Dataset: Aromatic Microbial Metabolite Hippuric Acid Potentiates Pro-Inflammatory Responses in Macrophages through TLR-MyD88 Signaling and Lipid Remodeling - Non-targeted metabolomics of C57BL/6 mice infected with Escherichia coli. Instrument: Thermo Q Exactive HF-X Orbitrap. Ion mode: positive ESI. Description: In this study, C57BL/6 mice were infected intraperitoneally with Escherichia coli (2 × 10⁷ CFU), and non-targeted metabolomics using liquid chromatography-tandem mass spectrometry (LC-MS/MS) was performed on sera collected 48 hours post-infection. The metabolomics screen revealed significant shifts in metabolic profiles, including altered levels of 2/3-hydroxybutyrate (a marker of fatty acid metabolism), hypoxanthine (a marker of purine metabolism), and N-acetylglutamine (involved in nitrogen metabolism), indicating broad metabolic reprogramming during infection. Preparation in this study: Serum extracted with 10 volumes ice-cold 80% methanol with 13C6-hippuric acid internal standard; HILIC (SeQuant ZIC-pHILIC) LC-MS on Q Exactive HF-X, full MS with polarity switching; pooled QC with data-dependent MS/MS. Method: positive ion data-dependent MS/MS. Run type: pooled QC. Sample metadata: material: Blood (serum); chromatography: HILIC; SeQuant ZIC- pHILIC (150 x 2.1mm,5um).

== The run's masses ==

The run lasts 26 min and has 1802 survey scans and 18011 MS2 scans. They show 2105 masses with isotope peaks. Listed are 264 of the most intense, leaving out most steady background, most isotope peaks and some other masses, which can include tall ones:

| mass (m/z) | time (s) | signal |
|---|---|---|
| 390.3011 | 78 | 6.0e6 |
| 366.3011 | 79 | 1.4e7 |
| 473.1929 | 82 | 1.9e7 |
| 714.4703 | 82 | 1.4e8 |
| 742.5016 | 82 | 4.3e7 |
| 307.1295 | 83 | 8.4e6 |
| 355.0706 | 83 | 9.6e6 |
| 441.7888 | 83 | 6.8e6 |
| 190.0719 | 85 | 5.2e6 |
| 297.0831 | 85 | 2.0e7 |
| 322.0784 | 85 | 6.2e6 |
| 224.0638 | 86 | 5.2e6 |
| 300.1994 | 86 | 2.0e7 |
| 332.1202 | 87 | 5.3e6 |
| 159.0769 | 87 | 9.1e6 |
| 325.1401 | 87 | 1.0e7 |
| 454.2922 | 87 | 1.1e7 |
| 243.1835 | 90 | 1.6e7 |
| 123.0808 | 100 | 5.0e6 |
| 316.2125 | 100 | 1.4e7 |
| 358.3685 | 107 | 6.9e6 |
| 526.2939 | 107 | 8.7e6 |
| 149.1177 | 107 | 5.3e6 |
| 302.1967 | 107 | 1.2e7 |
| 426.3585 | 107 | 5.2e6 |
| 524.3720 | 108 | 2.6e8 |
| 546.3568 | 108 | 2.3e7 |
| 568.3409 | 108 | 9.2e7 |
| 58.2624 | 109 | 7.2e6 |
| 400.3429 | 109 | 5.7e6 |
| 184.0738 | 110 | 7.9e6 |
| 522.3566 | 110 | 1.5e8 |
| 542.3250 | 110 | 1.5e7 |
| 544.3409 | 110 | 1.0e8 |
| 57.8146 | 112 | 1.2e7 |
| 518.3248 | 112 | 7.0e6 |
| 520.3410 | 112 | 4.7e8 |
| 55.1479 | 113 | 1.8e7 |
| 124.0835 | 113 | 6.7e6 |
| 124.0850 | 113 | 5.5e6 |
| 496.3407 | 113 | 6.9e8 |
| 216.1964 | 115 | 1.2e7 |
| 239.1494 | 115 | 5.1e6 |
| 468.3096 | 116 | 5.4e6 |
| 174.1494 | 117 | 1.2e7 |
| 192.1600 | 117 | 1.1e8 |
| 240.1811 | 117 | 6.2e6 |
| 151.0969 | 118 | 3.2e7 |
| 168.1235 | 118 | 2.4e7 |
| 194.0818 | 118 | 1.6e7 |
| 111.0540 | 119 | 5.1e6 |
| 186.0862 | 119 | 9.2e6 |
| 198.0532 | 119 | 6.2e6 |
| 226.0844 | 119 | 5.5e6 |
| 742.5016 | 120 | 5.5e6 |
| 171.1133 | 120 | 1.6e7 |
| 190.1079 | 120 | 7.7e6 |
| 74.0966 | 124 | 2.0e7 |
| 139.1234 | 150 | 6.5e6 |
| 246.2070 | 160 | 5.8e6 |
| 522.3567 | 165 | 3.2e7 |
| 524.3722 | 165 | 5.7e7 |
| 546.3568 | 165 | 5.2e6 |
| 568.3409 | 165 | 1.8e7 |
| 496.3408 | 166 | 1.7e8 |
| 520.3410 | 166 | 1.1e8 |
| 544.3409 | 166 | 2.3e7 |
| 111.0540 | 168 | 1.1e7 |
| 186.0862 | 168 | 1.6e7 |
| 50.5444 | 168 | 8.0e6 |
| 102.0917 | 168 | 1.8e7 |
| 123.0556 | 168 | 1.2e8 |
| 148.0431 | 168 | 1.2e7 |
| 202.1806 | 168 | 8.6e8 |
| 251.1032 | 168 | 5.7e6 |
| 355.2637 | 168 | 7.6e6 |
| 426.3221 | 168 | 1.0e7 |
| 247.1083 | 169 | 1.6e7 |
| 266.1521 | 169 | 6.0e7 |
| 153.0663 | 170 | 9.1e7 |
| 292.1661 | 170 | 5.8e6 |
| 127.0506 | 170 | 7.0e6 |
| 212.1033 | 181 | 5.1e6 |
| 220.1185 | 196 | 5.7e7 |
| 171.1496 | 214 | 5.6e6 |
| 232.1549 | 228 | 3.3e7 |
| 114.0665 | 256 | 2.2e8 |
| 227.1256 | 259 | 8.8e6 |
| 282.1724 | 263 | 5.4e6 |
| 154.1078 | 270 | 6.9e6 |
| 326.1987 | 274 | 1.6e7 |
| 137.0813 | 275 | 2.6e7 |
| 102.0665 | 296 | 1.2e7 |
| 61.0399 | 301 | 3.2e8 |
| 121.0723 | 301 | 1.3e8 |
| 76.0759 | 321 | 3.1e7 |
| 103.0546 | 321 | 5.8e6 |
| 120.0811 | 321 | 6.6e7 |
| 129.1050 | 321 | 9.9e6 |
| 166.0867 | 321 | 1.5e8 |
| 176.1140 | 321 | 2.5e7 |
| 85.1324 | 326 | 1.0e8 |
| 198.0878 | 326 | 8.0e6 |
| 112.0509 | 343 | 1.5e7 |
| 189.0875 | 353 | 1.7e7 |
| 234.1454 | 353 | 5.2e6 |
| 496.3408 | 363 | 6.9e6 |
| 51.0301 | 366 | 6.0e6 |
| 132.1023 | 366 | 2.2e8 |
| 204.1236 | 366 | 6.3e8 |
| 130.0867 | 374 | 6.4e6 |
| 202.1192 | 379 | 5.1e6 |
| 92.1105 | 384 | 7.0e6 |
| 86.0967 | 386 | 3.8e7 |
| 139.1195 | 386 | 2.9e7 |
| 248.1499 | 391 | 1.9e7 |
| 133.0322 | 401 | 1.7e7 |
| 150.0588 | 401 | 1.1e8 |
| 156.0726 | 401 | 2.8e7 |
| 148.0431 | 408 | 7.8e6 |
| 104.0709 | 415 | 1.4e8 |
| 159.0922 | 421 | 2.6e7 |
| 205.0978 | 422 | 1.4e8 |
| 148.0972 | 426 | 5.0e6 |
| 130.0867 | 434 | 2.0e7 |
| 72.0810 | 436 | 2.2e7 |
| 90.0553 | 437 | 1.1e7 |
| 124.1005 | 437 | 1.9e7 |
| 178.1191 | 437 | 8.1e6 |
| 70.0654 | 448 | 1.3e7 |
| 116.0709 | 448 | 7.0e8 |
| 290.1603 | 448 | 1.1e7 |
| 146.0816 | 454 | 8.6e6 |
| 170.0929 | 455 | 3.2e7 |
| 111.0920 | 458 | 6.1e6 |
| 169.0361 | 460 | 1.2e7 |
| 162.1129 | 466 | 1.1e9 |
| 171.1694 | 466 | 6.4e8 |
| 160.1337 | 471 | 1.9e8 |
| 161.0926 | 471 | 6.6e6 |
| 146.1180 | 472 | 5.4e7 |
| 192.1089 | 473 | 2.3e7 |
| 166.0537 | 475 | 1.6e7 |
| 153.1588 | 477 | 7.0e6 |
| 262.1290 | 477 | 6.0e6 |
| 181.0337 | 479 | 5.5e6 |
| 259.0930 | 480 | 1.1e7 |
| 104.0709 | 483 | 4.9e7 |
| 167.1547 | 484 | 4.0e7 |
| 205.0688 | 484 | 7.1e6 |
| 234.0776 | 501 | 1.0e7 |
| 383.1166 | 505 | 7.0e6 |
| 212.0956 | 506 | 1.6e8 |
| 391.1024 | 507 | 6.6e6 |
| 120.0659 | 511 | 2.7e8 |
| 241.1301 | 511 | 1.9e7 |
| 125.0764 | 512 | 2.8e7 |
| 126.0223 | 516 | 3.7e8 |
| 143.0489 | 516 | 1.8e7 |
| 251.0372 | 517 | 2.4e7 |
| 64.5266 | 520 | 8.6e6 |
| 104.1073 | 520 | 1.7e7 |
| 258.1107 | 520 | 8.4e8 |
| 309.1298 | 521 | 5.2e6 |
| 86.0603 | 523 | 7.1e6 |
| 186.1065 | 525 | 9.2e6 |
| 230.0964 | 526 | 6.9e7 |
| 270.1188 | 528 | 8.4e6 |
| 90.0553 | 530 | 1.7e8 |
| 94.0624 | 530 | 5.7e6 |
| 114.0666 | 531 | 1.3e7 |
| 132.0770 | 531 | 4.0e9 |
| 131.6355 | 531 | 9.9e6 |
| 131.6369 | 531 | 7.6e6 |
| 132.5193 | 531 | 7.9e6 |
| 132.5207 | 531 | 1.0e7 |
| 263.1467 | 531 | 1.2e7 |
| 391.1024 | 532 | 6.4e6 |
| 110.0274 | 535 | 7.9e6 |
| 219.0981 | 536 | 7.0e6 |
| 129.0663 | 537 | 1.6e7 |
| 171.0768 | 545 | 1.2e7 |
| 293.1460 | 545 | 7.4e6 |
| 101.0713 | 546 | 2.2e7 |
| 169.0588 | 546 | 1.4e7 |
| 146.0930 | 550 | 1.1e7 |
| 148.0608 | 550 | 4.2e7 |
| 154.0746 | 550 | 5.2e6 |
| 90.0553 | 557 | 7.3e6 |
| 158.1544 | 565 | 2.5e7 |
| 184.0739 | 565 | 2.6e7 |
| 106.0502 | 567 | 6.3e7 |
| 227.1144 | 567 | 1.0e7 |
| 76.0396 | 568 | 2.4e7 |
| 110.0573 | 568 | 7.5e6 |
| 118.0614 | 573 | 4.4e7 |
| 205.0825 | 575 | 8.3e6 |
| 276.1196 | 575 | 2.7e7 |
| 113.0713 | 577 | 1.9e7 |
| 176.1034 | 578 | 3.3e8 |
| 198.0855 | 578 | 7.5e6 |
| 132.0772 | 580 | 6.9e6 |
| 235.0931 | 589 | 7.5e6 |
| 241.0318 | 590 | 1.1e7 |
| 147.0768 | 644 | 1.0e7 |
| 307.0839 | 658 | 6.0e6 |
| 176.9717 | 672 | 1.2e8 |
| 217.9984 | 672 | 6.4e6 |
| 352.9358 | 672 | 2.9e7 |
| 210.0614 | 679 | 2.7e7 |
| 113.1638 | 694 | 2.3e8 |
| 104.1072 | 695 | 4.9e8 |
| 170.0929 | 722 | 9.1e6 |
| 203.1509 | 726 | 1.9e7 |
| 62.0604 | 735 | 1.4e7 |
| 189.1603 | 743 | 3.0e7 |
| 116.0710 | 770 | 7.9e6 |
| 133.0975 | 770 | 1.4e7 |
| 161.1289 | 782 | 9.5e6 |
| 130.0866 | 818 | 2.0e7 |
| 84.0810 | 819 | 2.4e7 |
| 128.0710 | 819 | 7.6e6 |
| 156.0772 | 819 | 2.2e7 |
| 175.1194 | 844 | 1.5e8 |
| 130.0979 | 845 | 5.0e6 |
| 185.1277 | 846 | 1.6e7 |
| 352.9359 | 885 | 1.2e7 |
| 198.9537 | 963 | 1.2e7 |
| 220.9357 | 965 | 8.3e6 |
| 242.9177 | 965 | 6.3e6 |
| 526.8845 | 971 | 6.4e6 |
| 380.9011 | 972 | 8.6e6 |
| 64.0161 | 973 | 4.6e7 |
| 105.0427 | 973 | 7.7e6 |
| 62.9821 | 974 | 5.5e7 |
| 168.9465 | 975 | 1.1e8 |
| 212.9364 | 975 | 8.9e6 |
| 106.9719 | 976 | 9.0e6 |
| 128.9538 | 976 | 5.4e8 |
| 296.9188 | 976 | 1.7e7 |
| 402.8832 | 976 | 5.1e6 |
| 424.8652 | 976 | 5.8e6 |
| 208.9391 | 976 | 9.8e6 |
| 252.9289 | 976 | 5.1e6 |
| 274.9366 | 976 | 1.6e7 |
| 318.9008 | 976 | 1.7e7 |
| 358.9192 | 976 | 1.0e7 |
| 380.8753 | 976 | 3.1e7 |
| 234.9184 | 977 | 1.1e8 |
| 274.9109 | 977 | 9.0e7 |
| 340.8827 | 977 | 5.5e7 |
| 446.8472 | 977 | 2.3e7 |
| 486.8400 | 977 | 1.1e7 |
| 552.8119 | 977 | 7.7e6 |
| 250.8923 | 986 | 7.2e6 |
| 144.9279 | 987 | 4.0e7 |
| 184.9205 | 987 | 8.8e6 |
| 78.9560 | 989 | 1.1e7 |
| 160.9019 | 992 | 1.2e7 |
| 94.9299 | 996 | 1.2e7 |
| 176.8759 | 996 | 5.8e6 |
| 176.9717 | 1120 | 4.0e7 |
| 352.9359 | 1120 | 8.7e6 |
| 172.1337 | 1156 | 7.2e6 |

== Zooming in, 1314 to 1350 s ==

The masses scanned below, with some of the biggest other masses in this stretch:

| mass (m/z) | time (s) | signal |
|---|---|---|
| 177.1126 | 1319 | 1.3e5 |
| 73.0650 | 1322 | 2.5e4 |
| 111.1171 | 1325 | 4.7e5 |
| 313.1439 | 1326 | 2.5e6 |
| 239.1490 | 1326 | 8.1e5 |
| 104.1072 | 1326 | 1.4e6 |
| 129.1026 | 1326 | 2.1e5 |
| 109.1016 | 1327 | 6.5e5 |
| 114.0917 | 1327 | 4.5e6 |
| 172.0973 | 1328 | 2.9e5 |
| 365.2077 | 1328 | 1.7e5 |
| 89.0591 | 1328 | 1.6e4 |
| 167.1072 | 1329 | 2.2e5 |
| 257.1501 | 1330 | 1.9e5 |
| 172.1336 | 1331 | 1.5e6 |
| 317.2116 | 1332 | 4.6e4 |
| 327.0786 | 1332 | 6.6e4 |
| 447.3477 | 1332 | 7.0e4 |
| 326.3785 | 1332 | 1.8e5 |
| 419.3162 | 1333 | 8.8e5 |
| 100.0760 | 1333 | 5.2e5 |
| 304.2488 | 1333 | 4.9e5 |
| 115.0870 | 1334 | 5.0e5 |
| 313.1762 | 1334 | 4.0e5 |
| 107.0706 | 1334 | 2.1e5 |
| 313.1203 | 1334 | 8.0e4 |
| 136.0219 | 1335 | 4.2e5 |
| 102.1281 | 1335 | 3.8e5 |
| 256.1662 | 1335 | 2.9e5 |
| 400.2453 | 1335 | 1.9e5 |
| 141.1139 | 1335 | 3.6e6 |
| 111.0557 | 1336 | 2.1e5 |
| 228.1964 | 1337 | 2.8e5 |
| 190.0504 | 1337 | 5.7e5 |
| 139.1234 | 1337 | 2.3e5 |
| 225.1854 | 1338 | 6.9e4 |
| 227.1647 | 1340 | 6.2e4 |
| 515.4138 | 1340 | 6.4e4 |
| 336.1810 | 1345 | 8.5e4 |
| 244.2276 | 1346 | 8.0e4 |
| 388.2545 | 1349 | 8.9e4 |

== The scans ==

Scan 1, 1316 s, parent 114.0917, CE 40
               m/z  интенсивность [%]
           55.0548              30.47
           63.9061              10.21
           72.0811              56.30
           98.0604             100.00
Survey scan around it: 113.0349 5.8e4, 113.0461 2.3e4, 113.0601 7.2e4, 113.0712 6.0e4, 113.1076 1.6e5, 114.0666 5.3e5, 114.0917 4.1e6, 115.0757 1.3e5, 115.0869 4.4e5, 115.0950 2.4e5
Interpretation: Ion formula C6H12NO+; adduct and structure open. Estimated probability 0.97.
Assigned peaks: 55.0548 C4H7+ (loss of C2H5NO); 72.0811 C4H10N+ (loss of C2H2O); 98.0604 C5H8NO+ (loss of CH4)

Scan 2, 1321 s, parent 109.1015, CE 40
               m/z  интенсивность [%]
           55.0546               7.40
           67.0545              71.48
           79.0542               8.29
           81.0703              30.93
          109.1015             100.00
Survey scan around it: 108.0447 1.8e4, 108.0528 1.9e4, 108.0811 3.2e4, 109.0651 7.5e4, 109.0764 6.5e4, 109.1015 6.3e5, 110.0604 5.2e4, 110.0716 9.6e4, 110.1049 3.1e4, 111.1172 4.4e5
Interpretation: Ion formula C8H13+; adduct and structure open. Estimated probability 1.00.
Assigned peaks: 55.0546 C4H7+ (loss of C4H6); 67.0545 C5H7+ (loss of C3H6); 79.0542 C6H7+ (loss of C2H6); 81.0703 C6H9+ (loss of C2H4); 109.1015 precursor

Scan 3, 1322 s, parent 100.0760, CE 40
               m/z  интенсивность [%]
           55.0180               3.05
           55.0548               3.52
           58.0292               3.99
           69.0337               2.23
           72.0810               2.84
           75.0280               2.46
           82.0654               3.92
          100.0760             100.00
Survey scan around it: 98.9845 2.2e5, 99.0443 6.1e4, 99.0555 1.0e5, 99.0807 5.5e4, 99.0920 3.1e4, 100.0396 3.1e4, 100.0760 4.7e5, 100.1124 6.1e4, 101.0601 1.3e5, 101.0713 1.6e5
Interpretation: Ion formula C5H10NO+; adduct and structure open. Estimated probability 1.00.
Assigned peaks: 55.0180 C3H3O+ (loss of C2H7N); 55.0548 C4H7+ (loss of CH3NO); 58.0292 C2H4NO+ (loss of C3H6); 69.0337 C4H5O+ (loss of CH5N); 72.0810 C4H10N+ (loss of CO); 82.0654 C5H8N+ (loss of H2O); 100.0760 precursor

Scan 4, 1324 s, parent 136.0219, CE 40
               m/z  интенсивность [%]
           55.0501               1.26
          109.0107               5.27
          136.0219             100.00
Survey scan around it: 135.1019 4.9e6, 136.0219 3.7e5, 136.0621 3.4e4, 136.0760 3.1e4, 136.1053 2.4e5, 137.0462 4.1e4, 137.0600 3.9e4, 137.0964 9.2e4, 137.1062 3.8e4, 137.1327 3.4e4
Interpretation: Ion formula C7H6NS+; adduct and structure open. A better scan would help confirm this. Estimated probability 0.90.
Assigned peaks: 109.0107 C6H5S+ (loss of HCN); 136.0219 precursor

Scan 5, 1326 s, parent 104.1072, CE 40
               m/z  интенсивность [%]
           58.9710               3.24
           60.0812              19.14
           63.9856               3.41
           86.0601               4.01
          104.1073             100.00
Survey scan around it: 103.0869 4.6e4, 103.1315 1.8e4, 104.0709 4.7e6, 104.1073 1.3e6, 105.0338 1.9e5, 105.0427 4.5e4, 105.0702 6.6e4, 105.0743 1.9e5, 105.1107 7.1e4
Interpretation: Ion formula C5H14NO+; adduct and structure open. Estimated probability 1.00.
Assigned peaks: 60.0812 C3H10N+ (loss of C2H4O); 104.1073 precursor

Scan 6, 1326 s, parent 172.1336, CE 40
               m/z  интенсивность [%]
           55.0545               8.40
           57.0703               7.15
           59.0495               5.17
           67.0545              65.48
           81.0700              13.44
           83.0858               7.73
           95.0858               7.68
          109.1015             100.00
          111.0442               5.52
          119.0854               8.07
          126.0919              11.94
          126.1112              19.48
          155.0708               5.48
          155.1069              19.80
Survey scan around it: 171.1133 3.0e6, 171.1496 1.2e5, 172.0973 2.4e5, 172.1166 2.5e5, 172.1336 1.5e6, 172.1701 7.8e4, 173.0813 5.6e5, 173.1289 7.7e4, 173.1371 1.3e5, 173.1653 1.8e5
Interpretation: Ion formula C9H18NO2+; adduct and structure open. Estimated probability 1.00.
Assigned peaks: 55.0545 C4H7+; 57.0703 C4H9+; 59.0495 C3H7O+; 67.0545 C5H7+; 81.0700 C6H9+ (loss of C3H9NO2); 83.0858 C6H11+ (loss of C3H7NO2); 95.0858 C7H11+ (loss of C2H7NO2); 109.1015 C8H13+ (loss of CH5NO2); 119.0854 C9H11+ (loss of 2 H2O + NH3); 155.1069 C9H15O2+ (loss of NH3)

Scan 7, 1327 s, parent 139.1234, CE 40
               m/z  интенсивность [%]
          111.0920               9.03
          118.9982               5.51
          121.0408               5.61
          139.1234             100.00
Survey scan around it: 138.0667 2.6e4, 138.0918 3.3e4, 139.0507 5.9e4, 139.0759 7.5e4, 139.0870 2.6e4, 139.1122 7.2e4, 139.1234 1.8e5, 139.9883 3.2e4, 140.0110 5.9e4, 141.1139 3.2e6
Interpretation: Ion formula C8H15N2+; adduct and structure open. The spectrum may be mixed.

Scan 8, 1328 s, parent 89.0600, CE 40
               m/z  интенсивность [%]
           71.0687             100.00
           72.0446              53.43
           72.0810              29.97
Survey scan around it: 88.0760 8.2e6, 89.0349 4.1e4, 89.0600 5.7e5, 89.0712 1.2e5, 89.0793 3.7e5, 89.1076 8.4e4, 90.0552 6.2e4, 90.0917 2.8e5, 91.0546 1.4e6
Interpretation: Ion formula C4H9O2+; adduct and structure open. May be an in-source fragment. The spectrum may be mixed.

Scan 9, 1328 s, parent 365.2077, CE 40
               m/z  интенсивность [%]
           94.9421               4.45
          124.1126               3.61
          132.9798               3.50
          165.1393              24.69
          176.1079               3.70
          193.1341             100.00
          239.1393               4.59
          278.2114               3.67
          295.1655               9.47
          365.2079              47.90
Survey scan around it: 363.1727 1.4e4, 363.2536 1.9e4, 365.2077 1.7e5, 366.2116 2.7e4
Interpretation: Best formula C19H28N2O5 as [M+H]+; not identified further.
Assigned peaks: 165.1393 C10H17N2+; 193.1341 C11H17N2O+; 239.1393 C12H19N2O3+; 295.1655 C15H23N2O4+ (loss of C4H6O); 365.2079 precursor

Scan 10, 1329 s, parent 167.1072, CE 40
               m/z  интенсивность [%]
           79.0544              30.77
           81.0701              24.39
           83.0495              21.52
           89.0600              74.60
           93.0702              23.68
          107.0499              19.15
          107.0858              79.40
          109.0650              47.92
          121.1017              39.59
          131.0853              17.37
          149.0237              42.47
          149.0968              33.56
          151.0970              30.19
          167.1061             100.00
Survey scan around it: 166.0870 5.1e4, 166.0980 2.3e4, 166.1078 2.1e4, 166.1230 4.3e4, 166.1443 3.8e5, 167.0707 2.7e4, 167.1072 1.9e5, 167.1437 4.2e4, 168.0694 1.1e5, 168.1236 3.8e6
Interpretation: Ion formula C10H15O2+; adduct and structure open. Estimated probability 1.00.
Assigned peaks: 79.0544 C6H7+ (loss of C4H8O2); 81.0701 C6H9+ (loss of C4H6O2); 83.0495 C5H7O+ (loss of C5H8O); 93.0702 C7H9+ (loss of C3H6O2); 107.0499 C7H7O+ (loss of C3H8O); 107.0858 C8H11+ (loss of C2H4O2); 109.0650 C7H9O+ (loss of C3H6O); 121.1017 C9H13+ (loss of CH2O2); 131.0853 C10H11+ (loss of 2 H2O); 149.0968 C10H13O+ (loss of H2O); 167.1061 precursor

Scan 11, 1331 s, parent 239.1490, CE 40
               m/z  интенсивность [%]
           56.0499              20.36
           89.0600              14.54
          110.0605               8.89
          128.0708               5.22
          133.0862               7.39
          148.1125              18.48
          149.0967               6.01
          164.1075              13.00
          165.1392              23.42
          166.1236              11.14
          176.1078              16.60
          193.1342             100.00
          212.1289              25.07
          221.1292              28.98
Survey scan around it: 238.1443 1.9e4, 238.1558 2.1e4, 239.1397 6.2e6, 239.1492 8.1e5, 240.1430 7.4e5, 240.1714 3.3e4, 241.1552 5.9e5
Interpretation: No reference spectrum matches. No formula scored well. Fragments with one fitting formula: 165.1392 C10H17N2+, 164.1075 C10H14NO+, 149.0967 C10H13O+, 133.0862 C6H13O3+, 128.0708 C6H10NO2+, 110.0605 C6H8NO+, 89.0600 C4H9O2+, 56.0499 C3H6N+. The spectrum may be mixed.

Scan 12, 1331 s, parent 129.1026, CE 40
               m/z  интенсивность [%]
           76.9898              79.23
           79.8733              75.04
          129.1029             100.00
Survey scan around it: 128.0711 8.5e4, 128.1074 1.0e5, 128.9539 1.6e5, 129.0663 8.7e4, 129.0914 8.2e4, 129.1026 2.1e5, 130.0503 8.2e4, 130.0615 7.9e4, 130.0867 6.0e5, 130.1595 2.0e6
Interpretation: Ion formula C6H13N2O+; adduct and structure open. A better scan would help confirm this. The spectrum may be mixed.

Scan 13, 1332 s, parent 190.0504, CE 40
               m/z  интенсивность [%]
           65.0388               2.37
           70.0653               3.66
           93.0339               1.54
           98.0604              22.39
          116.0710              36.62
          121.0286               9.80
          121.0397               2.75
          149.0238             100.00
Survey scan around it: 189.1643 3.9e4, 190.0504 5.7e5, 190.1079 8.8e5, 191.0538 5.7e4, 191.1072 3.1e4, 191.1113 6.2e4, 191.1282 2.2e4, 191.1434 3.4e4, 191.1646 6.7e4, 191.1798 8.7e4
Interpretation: Best ion formula, uncertain: C10H8NO3+. Estimated probability 0.86. The spectrum may be mixed.
Assigned peaks: 121.0286 C7H5O2+ (loss of C3H3NO); 149.0238 C8H5O3+ (loss of C2H3N)

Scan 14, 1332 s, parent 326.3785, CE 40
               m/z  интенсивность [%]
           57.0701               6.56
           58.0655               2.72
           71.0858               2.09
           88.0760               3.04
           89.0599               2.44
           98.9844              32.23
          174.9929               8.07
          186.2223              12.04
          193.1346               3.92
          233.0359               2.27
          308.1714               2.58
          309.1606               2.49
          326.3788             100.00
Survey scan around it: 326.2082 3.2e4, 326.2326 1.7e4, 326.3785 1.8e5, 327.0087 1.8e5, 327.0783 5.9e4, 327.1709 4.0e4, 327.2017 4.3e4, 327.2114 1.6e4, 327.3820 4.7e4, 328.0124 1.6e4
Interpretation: Ion formula C22H48N+; adduct and structure open.

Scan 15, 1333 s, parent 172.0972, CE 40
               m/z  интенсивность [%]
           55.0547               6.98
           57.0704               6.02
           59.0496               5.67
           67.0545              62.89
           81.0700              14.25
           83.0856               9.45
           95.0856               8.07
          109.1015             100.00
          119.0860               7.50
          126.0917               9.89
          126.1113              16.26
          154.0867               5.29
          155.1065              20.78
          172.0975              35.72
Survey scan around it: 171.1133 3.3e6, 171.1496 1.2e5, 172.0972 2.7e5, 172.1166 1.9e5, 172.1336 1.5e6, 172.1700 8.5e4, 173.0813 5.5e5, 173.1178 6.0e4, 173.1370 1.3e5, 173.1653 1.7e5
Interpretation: Ion formula C8H14NO3+; adduct and structure open. The spectrum may be mixed.

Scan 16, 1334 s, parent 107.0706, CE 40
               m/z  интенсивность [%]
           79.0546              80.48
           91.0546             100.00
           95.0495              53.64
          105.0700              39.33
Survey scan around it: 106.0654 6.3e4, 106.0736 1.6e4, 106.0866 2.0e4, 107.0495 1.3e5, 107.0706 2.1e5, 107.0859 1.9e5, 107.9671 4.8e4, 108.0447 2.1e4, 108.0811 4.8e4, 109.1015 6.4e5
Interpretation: Ion formula C4H11O3+; adduct and structure open. A better scan would help confirm this. The spectrum may be mixed.

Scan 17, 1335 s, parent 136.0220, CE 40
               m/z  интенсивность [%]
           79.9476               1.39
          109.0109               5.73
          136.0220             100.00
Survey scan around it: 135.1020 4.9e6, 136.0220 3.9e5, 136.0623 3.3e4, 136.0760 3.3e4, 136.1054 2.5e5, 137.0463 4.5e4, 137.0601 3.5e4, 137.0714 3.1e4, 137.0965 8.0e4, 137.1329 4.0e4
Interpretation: Ion formula C7H6NS+; adduct and structure open. A better scan would help confirm this. Estimated probability 0.90.
Assigned peaks: 109.0109 C6H5S+ (loss of HCN); 136.0220 precursor

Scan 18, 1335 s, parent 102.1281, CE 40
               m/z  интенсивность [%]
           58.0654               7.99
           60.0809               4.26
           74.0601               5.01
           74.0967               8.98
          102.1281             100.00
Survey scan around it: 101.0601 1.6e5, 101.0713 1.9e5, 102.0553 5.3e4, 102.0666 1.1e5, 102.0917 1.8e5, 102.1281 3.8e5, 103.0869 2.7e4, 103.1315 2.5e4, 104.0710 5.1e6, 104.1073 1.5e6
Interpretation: Ion C6H16N+, likely [M+H]+ of C6H15N; structure open. Estimated probability 0.86.
Chance of each structure for C6H15N [M+H]+: 37% Triethylamine, CCN(CC)CC; 21% hexylamine, CCCCCCN; 6% 1,3-Dimethylbutylamine, CC(C)CC(C)N; 36% something else
Assigned peaks: 58.0654 C3H8N+ (loss of C3H8); 60.0809 C3H10N+ (loss of C3H6); 74.0967 C4H12N+ (loss of C2H4); 102.1281 precursor

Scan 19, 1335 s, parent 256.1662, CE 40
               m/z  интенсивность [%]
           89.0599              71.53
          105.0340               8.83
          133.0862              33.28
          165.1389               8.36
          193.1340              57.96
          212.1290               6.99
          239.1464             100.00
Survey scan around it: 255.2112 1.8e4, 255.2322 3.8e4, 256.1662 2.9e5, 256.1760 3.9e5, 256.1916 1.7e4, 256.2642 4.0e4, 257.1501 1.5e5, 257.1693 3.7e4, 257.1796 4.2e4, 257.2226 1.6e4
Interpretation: Best ion formula, uncertain: C12H22N3O3+. This ion alone may not settle the call. Estimated probability 0.69. The spectrum may be mixed.
Assigned peaks: 105.0340 C7H5O+; 165.1389 C10H17N2+ (loss of C2H5NO3); 193.1340 C11H17N2O+ (loss of CH5NO2); 212.1290 C11H18NO3+ (loss of CH4N2)

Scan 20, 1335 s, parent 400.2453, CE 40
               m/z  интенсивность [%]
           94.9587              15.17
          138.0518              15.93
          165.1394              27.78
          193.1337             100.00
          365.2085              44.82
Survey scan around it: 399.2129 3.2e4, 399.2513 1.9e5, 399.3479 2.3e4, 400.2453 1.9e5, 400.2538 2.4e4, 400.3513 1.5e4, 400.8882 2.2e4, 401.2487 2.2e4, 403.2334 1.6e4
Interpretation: Best ion formula, uncertain: C19H34N3O6+. Estimated probability 0.50.
Assigned peaks: 165.1394 C10H17N2+; 193.1337 C11H17N2O+; 365.2085 C19H29N2O5+ (loss of H2O + NH3)

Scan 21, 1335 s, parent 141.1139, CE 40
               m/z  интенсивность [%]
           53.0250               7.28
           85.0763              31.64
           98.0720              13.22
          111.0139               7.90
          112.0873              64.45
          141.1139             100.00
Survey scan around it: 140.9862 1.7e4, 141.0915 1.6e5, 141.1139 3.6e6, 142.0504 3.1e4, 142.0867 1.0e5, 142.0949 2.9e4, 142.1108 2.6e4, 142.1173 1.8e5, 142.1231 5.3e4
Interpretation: Tentatively Methenamine, C1N2CN3CN1CN(C2)C3 or a related isomer (C6H12N4, [M+H]+). Estimated probability 0.63.
Chance of each structure for C6H12N4 [M+H]+: 48% Methenamine, C1N2CN3CN1CN(C2)C3; 29% 1,3,5,7-tetrazatricyclo[5.1.1.13,5]decane, C1N2CN1CN1CN(C1)C2; 4% 1,3,5-triazatricyclo[3.3.1.03,7]nonan-7-amine, NC12CN3CN(CN1C3)C2; 19% something else
Assigned peaks: 85.0763 C4H9N2+ (loss of C2H4N2); 98.0720 C4H8N3+ (loss of C2H5N); 112.0873 C5H10N3+ (loss of CH3N); 141.1139 precursor

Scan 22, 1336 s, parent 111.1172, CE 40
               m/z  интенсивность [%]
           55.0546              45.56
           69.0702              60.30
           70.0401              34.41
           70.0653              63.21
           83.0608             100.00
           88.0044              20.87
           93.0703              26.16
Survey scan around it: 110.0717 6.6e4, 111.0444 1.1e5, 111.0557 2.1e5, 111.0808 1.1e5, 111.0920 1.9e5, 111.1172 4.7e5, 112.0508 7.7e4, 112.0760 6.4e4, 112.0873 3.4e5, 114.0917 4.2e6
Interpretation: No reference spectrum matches. No formula scored well. Mass differences fit C3H6 to 69.0702, C4H8 to 55.0546. Fragments with one fitting formula: 69.0702 C5H9+, 55.0546 C4H7+. The spectrum may be mixed.

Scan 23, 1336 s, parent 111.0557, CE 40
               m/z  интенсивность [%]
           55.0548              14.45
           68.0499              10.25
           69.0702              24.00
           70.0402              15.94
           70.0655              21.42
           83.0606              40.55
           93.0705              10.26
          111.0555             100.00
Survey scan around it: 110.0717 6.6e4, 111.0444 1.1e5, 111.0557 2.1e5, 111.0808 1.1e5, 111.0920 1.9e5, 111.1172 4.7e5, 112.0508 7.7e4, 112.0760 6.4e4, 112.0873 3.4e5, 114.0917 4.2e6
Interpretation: Ion C5H7N2O+, likely [M+H]+ of C5H6N2O; structure open. The spectrum may be mixed.

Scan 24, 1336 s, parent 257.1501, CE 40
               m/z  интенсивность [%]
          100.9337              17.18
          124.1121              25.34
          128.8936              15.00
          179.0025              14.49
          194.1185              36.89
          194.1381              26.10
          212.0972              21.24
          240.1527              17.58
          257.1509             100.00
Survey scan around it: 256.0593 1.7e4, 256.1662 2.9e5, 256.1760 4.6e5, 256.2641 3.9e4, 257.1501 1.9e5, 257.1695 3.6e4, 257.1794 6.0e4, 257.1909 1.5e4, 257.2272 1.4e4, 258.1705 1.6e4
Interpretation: Best ion formula, uncertain: C12H21N2O4+. This spectrum alone may not be enough to confirm it.

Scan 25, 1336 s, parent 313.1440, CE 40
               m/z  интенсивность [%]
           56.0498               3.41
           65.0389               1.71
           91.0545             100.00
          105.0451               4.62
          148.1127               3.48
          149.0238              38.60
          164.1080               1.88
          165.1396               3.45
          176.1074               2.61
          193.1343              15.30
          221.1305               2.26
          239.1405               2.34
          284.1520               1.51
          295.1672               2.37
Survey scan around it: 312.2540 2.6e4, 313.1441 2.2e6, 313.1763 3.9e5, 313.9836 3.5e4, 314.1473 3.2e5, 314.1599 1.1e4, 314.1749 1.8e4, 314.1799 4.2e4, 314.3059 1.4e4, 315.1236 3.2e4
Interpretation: Best ion formula, uncertain: C19H21O4+. This ion alone may not settle the call. Estimated probability 0.77.
Assigned peaks: 91.0545 C7H7+; 149.0238 C8H5O3+

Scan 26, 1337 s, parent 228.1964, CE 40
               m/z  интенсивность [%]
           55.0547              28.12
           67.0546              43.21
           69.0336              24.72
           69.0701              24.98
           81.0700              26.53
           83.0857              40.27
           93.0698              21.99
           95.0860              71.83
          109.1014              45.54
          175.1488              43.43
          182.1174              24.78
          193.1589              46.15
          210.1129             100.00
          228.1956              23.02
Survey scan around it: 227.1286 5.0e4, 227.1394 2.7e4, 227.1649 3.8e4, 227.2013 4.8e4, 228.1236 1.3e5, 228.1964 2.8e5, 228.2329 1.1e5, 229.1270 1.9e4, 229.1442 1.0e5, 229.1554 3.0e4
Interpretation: Ion formula C13H26NO2+; adduct and structure open. Estimated probability 1.00.
Chance of each structure for C13H25NO2 [M+H]+: 12% 13-aminotridec-8-enoic acid, NCCCCC=CCCCCCCC(=O)O; 88% something else
Assigned peaks: 55.0547 C4H7+; 67.0546 C5H7+; 69.0336 C4H5O+; 69.0701 C5H9+; 81.0700 C6H9+; 83.0857 C6H11+; 93.0698 C7H9+; 95.0860 C7H11+; 109.1014 C8H13+; 175.1488 C13H19+ (loss of 2 H2O + NH3); 193.1589 C13H21O+ (loss of H2O + NH3); 228.1956 precursor

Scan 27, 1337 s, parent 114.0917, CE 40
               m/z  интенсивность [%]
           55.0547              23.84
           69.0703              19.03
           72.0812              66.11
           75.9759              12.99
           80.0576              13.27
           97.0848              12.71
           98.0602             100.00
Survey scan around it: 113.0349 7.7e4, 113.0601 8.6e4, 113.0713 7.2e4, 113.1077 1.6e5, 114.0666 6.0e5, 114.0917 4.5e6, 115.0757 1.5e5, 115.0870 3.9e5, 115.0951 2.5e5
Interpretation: Ion C6H12NO+, likely [M+H]+ of C6H11NO; structure open. Estimated probability 0.99.
Chance of each structure: 29% Caprolactam, OC1=NCCCCC1 as [M+H]+; 7% beta-Homovaline, CC(C)C(N)CC(=O)O as [M+H-H2O]+; 64% something else
Assigned peaks: 55.0547 C4H7+ (loss of C2H5NO); 69.0703 C5H9+ (loss of CH3NO); 72.0812 C4H10N+ (loss of C2H2O); 98.0602 C5H8NO+ (loss of CH4)

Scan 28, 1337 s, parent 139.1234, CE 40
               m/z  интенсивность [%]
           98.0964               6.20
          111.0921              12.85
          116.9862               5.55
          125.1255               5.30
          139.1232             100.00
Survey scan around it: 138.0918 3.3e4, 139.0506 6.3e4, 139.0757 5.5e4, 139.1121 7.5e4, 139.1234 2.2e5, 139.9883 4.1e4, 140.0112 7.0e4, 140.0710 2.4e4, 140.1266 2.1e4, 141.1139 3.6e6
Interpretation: Ion formula C8H15N2+; adduct and structure open. Estimated probability 0.99.
Assigned peaks: 98.0964 C6H12N+ (loss of C2H3N); 111.0921 C6H11N2+ (loss of C2H4); 139.1232 precursor

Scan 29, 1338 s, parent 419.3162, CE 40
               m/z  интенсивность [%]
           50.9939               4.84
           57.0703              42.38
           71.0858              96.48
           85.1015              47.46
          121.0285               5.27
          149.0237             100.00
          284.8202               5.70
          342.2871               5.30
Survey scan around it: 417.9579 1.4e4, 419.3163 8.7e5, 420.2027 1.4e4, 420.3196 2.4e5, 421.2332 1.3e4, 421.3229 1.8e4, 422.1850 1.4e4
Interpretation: Ion C26H43O4+, likely [M+H]+ of C26H42O4; structure open. Estimated probability 0.98.
Assigned peaks: 57.0703 C4H9+; 71.0858 C5H11+; 85.1015 C6H13+; 121.0285 C7H5O2+; 149.0237 C8H5O3+

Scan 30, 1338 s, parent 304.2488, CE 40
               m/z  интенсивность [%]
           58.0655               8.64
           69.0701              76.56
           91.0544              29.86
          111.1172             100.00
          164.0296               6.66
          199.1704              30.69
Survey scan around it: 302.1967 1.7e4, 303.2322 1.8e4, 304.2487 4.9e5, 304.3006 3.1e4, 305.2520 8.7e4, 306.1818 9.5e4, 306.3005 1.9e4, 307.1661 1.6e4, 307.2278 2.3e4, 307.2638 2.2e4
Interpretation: Ion formula C16H34NO4+; adduct and structure open. Estimated probability 1.00. Class: Carboxylic acids and derivatives.
Assigned peaks: 69.0701 C5H9+; 91.0544 C7H7+; 111.1172 C8H15+; 199.1704 C12H23O2+

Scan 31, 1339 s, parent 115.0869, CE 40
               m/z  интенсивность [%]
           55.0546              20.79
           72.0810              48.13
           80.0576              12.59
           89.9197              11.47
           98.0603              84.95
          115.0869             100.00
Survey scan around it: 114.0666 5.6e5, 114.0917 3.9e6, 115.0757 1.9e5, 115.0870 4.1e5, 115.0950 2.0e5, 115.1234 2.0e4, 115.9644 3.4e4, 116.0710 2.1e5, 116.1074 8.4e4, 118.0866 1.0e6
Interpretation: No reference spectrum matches. Formula candidates: C5H11N2O+, score 0.94. Top candidate: [M+H]+ of C5H10N2O. Under C5H11N2O+: assigned ions: 98.0603 C5H8NO+, 72.0810 C4H10N+, 55.0546 C4H7+. Mass differences fit NH3 to 98.0603, HNCO to 72.0810. The spectrum may be mixed.

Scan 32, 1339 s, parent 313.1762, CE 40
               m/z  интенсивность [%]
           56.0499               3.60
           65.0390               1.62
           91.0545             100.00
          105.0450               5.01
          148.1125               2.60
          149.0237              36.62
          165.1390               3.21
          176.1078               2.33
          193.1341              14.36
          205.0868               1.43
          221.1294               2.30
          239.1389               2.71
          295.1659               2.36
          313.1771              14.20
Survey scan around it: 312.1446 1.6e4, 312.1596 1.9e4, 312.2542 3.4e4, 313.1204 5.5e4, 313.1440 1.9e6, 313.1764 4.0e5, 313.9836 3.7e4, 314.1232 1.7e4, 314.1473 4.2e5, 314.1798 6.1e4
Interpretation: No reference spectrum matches. Formula candidates: C15H25N2O5+, score 0.94. Top candidate: [M+H]+ of C15H24N2O5. Under C15H25N2O5+: assigned ions: 193.1341 C11H17N2O+, 149.0237 C8H5O3+, 105.0450 C6H5N2+, 91.0545 C7H7+. The spectrum may be mixed.

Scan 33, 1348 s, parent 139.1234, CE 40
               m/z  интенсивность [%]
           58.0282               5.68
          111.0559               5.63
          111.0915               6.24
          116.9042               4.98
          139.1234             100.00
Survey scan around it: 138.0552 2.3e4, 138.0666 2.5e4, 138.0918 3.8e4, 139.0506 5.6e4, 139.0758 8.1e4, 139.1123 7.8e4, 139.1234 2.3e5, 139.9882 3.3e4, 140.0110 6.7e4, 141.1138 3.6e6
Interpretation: Ion formula C8H15N2+; adduct and structure open. The spectrum may be mixed.

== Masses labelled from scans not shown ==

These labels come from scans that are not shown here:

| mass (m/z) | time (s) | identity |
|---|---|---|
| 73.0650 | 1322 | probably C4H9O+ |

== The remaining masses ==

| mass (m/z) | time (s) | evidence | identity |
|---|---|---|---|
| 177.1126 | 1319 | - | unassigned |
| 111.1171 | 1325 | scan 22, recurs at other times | unassigned (perhaps background, or a peak's tail) |
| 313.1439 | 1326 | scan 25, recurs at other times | tentatively C19H21O4+ (perhaps background, or a peak's tail) |
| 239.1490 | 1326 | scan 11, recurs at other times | unassigned (perhaps background, or a peak's tail) |
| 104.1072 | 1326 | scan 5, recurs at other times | C5H14NO+ (perhaps background, or a peak's tail) |
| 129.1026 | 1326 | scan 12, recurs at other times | probably C6H13N2O+ (the spectrum may be mixed) (perhaps background, or a peak's tail) |
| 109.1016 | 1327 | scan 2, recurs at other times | C8H13+ (perhaps background, or a peak's tail) |
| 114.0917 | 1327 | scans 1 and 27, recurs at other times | probably C6H11NO [M+H]+ (perhaps background, or a peak's tail) |
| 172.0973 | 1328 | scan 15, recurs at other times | probably C8H14NO3+ (the spectrum may be mixed) (perhaps background, or a peak's tail) |
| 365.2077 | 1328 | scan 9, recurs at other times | probably C19H28N2O5 [M+H]+ (perhaps background, or a peak's tail) |
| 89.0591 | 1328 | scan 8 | probably C4H9O2+ (the spectrum may be mixed) |
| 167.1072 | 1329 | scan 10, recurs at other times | C10H15O2+ (perhaps background, or a peak's tail) |
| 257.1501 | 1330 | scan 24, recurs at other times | tentatively C12H21N2O4+ (perhaps background, or a peak's tail) |
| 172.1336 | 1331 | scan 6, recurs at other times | C9H18NO2+ (perhaps background, or a peak's tail) |
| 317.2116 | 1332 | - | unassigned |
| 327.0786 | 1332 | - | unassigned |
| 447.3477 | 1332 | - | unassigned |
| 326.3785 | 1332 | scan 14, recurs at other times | probably C22H48N+ (perhaps background, or a peak's tail) |
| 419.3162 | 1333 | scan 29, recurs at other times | probably C26H42O4 [M+H]+ (perhaps background, or a peak's tail) |
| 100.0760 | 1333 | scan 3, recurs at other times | C5H10NO+ (perhaps background, or a peak's tail) |
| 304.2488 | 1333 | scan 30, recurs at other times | C16H34NO4+ (perhaps background, or a peak's tail) |
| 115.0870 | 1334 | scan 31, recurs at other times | unassigned (perhaps background, or a peak's tail) |
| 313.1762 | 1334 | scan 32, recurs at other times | unassigned (perhaps background, or a peak's tail) |
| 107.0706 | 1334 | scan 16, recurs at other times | probably C4H11O3+ (the spectrum may be mixed) (perhaps background, or a peak's tail) |
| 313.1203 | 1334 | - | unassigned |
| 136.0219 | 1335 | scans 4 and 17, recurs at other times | probably C7H6NS+ (perhaps background, or a peak's tail) |
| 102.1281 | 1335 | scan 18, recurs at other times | probably C6H15N [M+H]+ (perhaps background, or a peak's tail) |
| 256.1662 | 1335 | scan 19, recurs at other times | tentatively C12H22N3O3+ (the spectrum may be mixed) (perhaps background, or a peak's tail) |
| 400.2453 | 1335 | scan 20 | tentatively C19H34N3O6+ |
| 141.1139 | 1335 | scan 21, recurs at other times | tentatively Methenamine or an isomer, C6H12N4 [M+H]+, usually a lab contaminant (perhaps background, or a peak's tail) |
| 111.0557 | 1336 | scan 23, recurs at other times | probably C5H6N2O [M+H]+ (the spectrum may be mixed) (perhaps background, or a peak's tail) |
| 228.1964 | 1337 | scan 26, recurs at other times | C13H26NO2+ (perhaps background, or a peak's tail) |
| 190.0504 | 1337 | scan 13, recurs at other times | tentatively C10H8NO3+ (the spectrum may be mixed) (perhaps background, or a peak's tail) |
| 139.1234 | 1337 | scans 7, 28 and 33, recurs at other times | probably C8H15N2+ (the spectrum may be mixed) (perhaps background, or a peak's tail) |
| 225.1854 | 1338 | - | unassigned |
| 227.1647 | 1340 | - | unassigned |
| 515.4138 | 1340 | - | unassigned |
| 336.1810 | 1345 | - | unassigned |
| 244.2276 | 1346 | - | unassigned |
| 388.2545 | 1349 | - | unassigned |